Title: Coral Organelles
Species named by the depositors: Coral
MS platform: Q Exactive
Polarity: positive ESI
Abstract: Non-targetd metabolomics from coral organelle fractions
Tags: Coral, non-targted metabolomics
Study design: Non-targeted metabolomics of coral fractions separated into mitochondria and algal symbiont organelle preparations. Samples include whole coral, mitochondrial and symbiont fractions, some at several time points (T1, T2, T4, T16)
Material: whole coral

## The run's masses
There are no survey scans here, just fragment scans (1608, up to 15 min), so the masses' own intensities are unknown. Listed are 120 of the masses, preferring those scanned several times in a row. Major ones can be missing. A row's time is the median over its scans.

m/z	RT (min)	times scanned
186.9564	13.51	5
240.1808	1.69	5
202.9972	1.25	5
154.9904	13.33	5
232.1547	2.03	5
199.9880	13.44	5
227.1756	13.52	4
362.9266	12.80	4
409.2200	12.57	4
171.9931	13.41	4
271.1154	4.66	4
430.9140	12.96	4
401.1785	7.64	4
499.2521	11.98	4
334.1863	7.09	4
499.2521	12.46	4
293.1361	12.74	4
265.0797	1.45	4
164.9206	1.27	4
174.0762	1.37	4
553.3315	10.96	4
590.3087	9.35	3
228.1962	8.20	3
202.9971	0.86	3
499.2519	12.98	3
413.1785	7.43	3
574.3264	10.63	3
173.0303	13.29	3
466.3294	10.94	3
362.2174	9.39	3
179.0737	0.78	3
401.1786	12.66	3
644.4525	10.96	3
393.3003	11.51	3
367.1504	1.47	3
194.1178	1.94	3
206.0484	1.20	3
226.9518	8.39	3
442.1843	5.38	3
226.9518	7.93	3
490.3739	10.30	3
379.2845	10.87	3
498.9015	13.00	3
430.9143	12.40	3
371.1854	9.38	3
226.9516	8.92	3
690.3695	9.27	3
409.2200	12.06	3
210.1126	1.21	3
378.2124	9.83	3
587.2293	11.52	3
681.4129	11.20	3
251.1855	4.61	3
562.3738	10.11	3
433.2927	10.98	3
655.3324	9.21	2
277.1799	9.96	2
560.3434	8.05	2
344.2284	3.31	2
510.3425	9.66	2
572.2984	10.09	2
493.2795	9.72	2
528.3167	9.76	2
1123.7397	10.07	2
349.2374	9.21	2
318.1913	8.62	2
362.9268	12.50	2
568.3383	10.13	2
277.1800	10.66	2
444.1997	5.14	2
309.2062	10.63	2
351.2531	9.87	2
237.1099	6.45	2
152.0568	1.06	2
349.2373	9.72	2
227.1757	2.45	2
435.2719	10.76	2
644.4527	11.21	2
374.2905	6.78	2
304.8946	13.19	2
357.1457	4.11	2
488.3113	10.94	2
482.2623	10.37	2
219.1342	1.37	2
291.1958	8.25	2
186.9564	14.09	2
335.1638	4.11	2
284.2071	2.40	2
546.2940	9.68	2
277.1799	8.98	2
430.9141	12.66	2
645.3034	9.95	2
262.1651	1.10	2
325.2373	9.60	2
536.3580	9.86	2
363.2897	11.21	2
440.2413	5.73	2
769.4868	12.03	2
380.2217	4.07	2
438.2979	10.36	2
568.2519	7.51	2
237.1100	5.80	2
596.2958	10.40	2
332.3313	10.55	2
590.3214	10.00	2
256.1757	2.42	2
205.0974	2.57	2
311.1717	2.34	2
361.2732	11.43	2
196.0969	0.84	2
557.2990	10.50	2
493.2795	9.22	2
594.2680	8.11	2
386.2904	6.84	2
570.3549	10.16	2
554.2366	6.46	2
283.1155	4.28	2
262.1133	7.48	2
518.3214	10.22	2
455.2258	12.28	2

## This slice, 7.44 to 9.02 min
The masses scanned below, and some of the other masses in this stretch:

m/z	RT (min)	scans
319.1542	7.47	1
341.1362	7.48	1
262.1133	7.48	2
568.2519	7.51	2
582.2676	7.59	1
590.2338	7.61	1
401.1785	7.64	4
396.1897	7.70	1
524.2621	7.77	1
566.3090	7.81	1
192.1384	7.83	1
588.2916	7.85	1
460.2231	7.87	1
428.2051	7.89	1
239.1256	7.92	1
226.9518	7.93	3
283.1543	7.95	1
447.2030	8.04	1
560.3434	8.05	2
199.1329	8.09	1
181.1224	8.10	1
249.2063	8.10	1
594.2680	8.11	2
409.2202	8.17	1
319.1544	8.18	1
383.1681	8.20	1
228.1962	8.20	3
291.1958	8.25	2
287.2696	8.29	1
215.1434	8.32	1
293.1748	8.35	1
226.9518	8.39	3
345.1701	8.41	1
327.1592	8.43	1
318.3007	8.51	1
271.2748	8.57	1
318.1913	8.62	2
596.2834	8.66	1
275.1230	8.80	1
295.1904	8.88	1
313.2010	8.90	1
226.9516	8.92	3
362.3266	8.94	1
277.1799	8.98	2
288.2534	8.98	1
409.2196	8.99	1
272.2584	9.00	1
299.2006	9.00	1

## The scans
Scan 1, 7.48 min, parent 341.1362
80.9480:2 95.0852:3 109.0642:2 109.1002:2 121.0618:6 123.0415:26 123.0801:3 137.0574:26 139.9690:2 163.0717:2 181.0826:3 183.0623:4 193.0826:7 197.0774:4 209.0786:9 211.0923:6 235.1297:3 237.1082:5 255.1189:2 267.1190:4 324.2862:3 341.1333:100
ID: By mass alone: 95.0852 C7H11+.

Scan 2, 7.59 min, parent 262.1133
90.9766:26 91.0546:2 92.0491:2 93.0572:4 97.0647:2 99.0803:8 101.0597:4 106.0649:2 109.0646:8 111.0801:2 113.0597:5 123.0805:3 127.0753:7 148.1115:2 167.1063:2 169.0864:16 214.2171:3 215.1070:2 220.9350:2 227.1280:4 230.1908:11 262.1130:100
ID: Not annotated.

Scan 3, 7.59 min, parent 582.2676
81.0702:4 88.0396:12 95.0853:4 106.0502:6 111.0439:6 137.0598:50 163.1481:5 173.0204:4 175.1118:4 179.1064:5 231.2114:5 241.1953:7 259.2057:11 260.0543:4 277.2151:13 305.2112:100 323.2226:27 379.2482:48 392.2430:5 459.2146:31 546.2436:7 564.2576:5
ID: By mass alone: 111.0439 C6H7O2+, 106.0502 C3H8NO3+, 88.0396 C3H6NO2+. Formula candidates: C30H41NNaO9+, score 0.28.

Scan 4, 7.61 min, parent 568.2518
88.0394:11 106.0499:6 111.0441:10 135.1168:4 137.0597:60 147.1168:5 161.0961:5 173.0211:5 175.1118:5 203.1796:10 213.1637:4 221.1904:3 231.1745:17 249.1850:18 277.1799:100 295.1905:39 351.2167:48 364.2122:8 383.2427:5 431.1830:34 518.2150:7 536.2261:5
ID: By mass alone: 111.0441 C6H7O2+, 106.0499 C3H8NO3+, 88.0394 C3H6NO2+. Formula candidates: C24H43NO12P+, score 0.41; C29H39NNaO9+, score 0.13.

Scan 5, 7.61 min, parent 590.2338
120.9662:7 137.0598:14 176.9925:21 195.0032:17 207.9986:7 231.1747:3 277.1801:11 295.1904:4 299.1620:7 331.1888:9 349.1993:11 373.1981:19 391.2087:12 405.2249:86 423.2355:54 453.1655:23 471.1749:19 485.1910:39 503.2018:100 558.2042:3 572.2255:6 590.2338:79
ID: Formula candidates: C28H36N3O11+, score 0.27.

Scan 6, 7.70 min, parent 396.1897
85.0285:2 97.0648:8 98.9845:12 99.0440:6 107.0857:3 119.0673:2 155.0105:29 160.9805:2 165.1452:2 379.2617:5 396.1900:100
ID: By mass alone: 107.0857 C8H11+, 99.0440 C5H7O2+, 97.0648 C6H9O+, 85.0285 C4H5O2+.

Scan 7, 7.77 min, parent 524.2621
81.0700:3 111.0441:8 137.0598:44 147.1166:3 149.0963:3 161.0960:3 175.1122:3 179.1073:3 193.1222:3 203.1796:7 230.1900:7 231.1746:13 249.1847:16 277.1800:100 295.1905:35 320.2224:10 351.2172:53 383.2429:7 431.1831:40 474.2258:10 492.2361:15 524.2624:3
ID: Neutral losses: CH4O to 492.2361. By mass alone: 111.0441 C6H7O2+. Formula candidates: C23H43NO10P+, score 0.47; C28H39NNaO7+, score 0.12.

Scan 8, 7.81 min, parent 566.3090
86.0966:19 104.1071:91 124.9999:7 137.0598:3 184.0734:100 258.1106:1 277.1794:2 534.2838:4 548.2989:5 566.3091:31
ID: Tentative composition C26H49NO10P+.
Fragment ions: 86.0966 C5H12N+ | 104.1071 C5H14NO+ | 124.9999 C2H6O4P+ | 184.0734 C5H15NO4P+ | 548.2989 C26H47NO9P+ | 566.3091 precursor

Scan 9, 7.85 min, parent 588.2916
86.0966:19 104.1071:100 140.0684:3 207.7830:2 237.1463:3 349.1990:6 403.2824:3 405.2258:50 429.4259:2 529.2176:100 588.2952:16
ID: Neutral losses: C3H9N to 529.2176. By mass alone: 104.1071 C5H14NO+, 86.0966 C5H12N+. Commonly read as 104.1071 (choline), 86.0966 (leucine or isoleucine immonium), though other structures fit. Formula candidates: C26H48NNaO10P+, score 0.18.

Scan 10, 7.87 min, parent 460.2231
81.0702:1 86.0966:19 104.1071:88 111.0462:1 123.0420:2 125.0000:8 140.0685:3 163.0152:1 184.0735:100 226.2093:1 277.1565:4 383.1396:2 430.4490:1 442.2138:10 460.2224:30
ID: By mass alone: 104.1071 C5H14NO+, 86.0966 C5H12N+. Commonly read as 104.1071 (choline), though other structures fit. Formula candidates: C23H36NNaO5P+, score 0.11.

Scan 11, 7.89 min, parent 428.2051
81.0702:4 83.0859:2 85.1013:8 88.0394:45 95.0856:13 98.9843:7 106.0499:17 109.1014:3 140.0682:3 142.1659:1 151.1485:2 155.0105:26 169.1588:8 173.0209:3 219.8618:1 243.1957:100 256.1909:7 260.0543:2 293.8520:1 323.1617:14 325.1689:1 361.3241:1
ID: Likely the lipid LPS 11:0 (C17H34NO9P, [M+H]+).
Fragment ions: 85.1013 C6H13+ | 88.0394 C3H6NO2+ | 95.0856 C7H11+ | 98.9843 H4O4P+ | 106.0499 C3H8NO3+ | 155.0105 C3H8O5P+ | 169.1588 C11H21O+ | 243.1957 C14H27O3+ | 256.1909 C14H26NO3+ | 323.1617 C14H28O6P+

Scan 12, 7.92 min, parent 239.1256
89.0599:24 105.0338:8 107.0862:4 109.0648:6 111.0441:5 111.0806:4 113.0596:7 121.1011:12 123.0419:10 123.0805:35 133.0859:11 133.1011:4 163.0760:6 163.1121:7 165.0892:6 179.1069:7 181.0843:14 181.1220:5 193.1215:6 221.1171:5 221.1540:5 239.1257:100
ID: Tentative composition C11H20NaO4+. The call may need more than this one scan.
Fragment ions: 89.0599 C4H9O2+ | 105.0338 C7H5O+ | 107.0862 C8H11+ | 109.0648 C7H9O+ | 111.0441 C6H7O2+ | 111.0806 C7H11O+ | 113.0596 C6H9O2+ | 121.1011 C9H13+ | 123.0419 C5H8NaO2+ | 123.0805 C8H11O+ | 133.0859 C6H13O3+ | 133.1011 C10H13+ | 163.1121 C11H15O+ | 165.0892 C8H14NaO2+ | 179.1069 C11H15O2+ | 181.0843 C8H14NaO3+ | 181.1220 C11H17O2+ | 239.1257 precursor

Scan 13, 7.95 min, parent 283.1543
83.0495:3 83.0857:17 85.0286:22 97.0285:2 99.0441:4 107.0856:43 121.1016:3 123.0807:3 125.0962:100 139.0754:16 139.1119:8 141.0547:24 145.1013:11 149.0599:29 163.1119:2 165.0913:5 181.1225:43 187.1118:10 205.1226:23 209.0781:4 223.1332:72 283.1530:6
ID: Likely formula C15H22O5 ([M+H]+, ion C15H23O5+).
Fragment ions: 83.0857 C6H11+ | 85.0286 C4H5O2+ | 107.0856 C8H11+ | 125.0962 C8H13O+ | 139.0754 C8H11O2+ | 139.1119 C9H15O+ | 141.0547 C7H9O3+ | 145.1013 C11H13+ | 149.0599 C9H9O2+ | 165.0913 C10H13O2+ | 181.1225 C11H17O2+ | 187.1118 C13H15O+ | 205.1226 C13H17O2+ | 223.1332 C13H19O3+ | 283.1530 precursor

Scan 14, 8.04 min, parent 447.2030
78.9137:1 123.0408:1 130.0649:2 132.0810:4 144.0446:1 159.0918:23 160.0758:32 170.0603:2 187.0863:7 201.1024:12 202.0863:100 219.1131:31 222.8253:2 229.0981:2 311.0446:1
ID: [M+H]+ of C25H26N4O4; a weak lead is COC(=O)C(Cc1c[nH]c2ccccc12)NC(=O)C(Cc1c[nH]c2ccccc12)NC(C)=O or something close to it.
Fragment ions: 132.0810 C9H10N+ | 159.0918 C10H11N2+ | 160.0758 C10H10NO+ | 187.0863 C11H11N2O+ | 201.1024 C12H13N2O+ | 202.0863 C12H12NO2+ | 219.1131 C12H15N2O2+

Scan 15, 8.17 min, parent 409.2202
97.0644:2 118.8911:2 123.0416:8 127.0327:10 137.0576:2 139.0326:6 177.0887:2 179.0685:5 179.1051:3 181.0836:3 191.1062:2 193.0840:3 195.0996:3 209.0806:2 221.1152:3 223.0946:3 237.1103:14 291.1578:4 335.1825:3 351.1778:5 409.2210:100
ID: Tentative composition C20H34NaO7+. The call may need more than this one scan.
Fragment ions: 97.0644 C6H9O+ | 123.0416 C5H8NaO2+ | 137.0576 C6H10NaO2+ | 177.0887 C9H14NaO2+ | 179.0685 C8H12NaO3+ | 179.1051 C9H16NaO2+ | 181.0836 C8H14NaO3+ | 191.1062 C12H15O2+ | 193.0840 C9H14NaO3+ | 195.0996 C9H16NaO3+ | 209.0806 C11H13O4+ | 221.1152 C11H18NaO3+ | 223.0946 C10H16NaO4+ | 237.1103 C11H18NaO4+ | 291.1578 C15H24NaO4+ | 335.1825 C17H28NaO5+ | 351.1778 C17H28NaO6+ | 409.2210 precursor

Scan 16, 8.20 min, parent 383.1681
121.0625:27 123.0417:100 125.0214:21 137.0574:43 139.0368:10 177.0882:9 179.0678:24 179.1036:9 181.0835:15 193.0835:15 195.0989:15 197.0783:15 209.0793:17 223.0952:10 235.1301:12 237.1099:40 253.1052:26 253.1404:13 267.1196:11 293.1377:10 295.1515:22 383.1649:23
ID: Likely formula C17H28O8 ([M+Na]+, ion C17H28NaO8+).
Fragment ions: 121.0625 C6H10NaO+ | 123.0417 C5H8NaO2+ | 125.0214 C4H6NaO3+ | 137.0574 C6H10NaO2+ | 139.0368 C5H8NaO3+ | 177.0882 C9H14NaO2+ | 179.0678 C8H12NaO3+ | 179.1036 C9H16NaO2+ | 181.0835 C8H14NaO3+ | 193.0835 C9H14NaO3+ | 195.0989 C9H16NaO3+ | 197.0783 C8H14NaO4+ | 209.0793 C9H14NaO4+ | 223.0952 C10H16NaO4+ | 235.1301 C12H20NaO3+ | 237.1099 C11H18NaO4+ | 253.1052 C11H18NaO5+ | 253.1404 C12H22NaO4+ | 267.1196 C12H20NaO5+ | 293.1377 C16H21O5+ | 295.1515 C14H24NaO5+ | 383.1649 precursor

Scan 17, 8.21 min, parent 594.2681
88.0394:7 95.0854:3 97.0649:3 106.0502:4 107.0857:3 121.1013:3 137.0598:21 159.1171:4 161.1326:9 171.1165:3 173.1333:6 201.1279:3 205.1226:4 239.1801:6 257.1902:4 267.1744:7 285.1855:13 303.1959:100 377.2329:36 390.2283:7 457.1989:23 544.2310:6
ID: Formula candidates: C26H45NO12P+, score 0.81; C31H41NNaO9+, score 0.08. Assuming C26H45NO12P+: fragments: 544.2310 C25H39NO10P+, 457.1989 C22H34O8P+, 390.2283 C22H32NO5+, 377.2329 C22H33O5+, 303.1959 C19H27O3+, 285.1855 C19H25O2+, 267.1744 C19H23O+, 257.1902 C18H25O+, 239.1801 C18H23+, 173.1333 C13H17+, 161.1326 C12H17+, 159.1171 C12H15+, 137.0598 C8H9O2+, 88.0394 C3H6NO2+.

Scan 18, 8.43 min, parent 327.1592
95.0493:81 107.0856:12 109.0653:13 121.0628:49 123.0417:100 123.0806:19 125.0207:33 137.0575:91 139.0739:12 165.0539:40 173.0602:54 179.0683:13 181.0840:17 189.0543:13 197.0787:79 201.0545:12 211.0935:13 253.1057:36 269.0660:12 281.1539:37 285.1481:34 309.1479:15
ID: Likely formula C20H22O4 ([M+H]+, ion C20H23O4+).

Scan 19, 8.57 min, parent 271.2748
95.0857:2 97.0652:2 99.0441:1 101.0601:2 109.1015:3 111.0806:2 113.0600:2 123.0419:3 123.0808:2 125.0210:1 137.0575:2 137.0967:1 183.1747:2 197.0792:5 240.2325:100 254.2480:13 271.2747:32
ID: [M+H]+ of C16H34N2O; a weak lead is N-[3-(methylamino)propyl]dodecanamide, CCCCCCCCCCCC(=O)NCCCNC or something close to it.
Fragment ions: 240.2325 C15H30NO+ | 254.2480 C16H32NO+ | 271.2747 precursor

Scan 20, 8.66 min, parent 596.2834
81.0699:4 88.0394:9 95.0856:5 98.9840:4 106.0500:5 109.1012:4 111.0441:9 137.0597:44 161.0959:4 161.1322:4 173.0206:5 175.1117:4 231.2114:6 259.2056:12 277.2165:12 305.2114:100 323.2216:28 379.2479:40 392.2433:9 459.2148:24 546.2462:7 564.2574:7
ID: By mass alone: 111.0441 C6H7O2+, 88.0394 C3H6NO2+. Formula candidates: C26H47NO12P+, score 0.37; C31H43NNaO9+, score 0.12.

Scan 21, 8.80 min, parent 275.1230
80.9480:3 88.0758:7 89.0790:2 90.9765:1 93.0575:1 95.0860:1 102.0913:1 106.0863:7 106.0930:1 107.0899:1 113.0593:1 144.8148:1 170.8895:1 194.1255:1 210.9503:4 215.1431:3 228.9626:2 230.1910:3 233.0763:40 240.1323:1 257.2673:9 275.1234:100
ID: Neutral losses: C3H6 to 233.0763. By mass alone: 106.0863 C4H12NO2+, 88.0758 C4H10NO+.

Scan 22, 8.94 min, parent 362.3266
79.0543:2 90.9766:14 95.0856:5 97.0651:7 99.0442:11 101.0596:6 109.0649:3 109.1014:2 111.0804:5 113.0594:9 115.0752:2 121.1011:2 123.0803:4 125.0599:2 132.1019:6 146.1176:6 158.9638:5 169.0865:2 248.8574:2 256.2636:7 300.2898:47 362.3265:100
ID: Tentative composition C20H44NO4+.
Fragment ions: 79.0543 C6H7+ | 95.0856 C7H11+ | 97.0651 C6H9O+ | 99.0442 C5H7O2+ | 101.0596 C5H9O2+ | 109.0649 C7H9O+ | 109.1014 C8H13+ | 111.0804 C7H11O+ | 113.0594 C6H9O2+ | 115.0752 C6H11O2+ | 121.1011 C9H13+ | 123.0803 C8H11O+ | 125.0599 C7H9O2+ | 132.1019 C6H14NO2+ | 146.1176 C7H16NO2+ | 256.2636 C16H34NO+ | 300.2898 C18H38NO2+ | 362.3265 precursor

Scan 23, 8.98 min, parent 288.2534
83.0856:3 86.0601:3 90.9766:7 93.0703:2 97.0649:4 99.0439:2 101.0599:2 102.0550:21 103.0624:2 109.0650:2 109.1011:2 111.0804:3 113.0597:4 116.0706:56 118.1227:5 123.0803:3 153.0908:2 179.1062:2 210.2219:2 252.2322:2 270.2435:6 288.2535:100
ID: [M+H]+ of C16H33NO3; a weak lead is 2-(dodecylamino)-3-hydroxybutanoic acid, CCCCCCCCCCCCNC(C(=O)O)C(C)O or something close to it.
Fragment ions: 83.0856 C6H11+ | 86.0601 C4H8NO+ | 97.0649 C6H9O+ | 102.0550 C4H8NO2+ | 111.0804 C7H11O+ | 113.0597 C6H9O2+ | 116.0706 C5H10NO2+ | 118.1227 C6H16NO+ | 123.0803 C8H11O+ | 270.2435 C16H32NO2+ | 288.2535 precursor
Possible structures for C16H33NO3 [M+H]+ (probability): 2-(dodecylamino)-3-hydroxybutanoic acid, CCCCCCCCCCCCNC(C(=O)O)C(C)O, p=0.42 | CCCCCCCCCCCCCNC(CO)C(=O)O, p=0.04 | other, p=0.54

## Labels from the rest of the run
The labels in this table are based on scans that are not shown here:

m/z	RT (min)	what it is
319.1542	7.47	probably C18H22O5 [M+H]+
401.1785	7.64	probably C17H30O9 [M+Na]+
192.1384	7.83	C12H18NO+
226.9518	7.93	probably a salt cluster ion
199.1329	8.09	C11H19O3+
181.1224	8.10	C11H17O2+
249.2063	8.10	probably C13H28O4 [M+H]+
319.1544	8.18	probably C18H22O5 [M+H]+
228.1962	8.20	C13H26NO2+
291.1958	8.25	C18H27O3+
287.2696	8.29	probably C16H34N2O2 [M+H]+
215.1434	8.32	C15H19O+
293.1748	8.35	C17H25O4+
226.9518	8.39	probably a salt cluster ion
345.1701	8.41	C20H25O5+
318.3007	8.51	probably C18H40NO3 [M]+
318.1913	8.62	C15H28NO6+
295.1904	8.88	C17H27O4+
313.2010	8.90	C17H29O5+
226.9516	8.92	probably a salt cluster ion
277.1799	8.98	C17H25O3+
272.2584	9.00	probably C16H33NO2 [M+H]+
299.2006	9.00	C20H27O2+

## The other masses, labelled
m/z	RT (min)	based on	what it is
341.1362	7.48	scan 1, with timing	probably [M+Na]+ of the molecule that gives 319.1542 (C18H22O5)
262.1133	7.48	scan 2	unknown
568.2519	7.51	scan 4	unknown
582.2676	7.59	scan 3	unknown
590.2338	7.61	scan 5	unknown
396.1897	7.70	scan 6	unknown
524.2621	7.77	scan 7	unknown
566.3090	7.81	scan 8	tentatively C26H49NO10P+
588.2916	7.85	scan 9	unknown
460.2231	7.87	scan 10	unknown
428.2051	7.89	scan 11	likely LPS 11:0, C17H34NO9P [M+H]+
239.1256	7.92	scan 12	tentatively C11H20NaO4+
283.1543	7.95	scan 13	probably C15H22O5 [M+H]+
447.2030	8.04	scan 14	tentatively COC(=O)C(Cc1c[nH]c2ccccc12)NC(=O)C(Cc1c[nH]c2ccccc12)NC(C)=O or an isomer, C25H26N4O4 [M+H]+
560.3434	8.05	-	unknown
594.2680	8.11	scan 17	unknown
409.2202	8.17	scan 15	tentatively C20H34NaO7+
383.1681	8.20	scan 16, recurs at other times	probably C17H28O8 [M+Na]+ (perhaps background, or a peak's tail)
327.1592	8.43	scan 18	probably C20H22O4 [M+H]+
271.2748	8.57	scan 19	tentatively N-[3-(methylamino)propyl]dodecanamide or an isomer, C16H34N2O [M+H]+, usually a lab contaminant
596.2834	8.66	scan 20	unknown
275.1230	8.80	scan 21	unknown
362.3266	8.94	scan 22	tentatively C20H44NO4+
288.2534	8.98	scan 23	tentatively 2-(dodecylamino)-3-hydroxybutanoic acid or an isomer, C16H33NO3 [M+H]+
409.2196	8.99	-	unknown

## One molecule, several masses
- At 7.47 min, 2 masses probably come from one molecule, C18H22O5: 319.1542 [M+H]+ and 341.1362 [M+Na]+.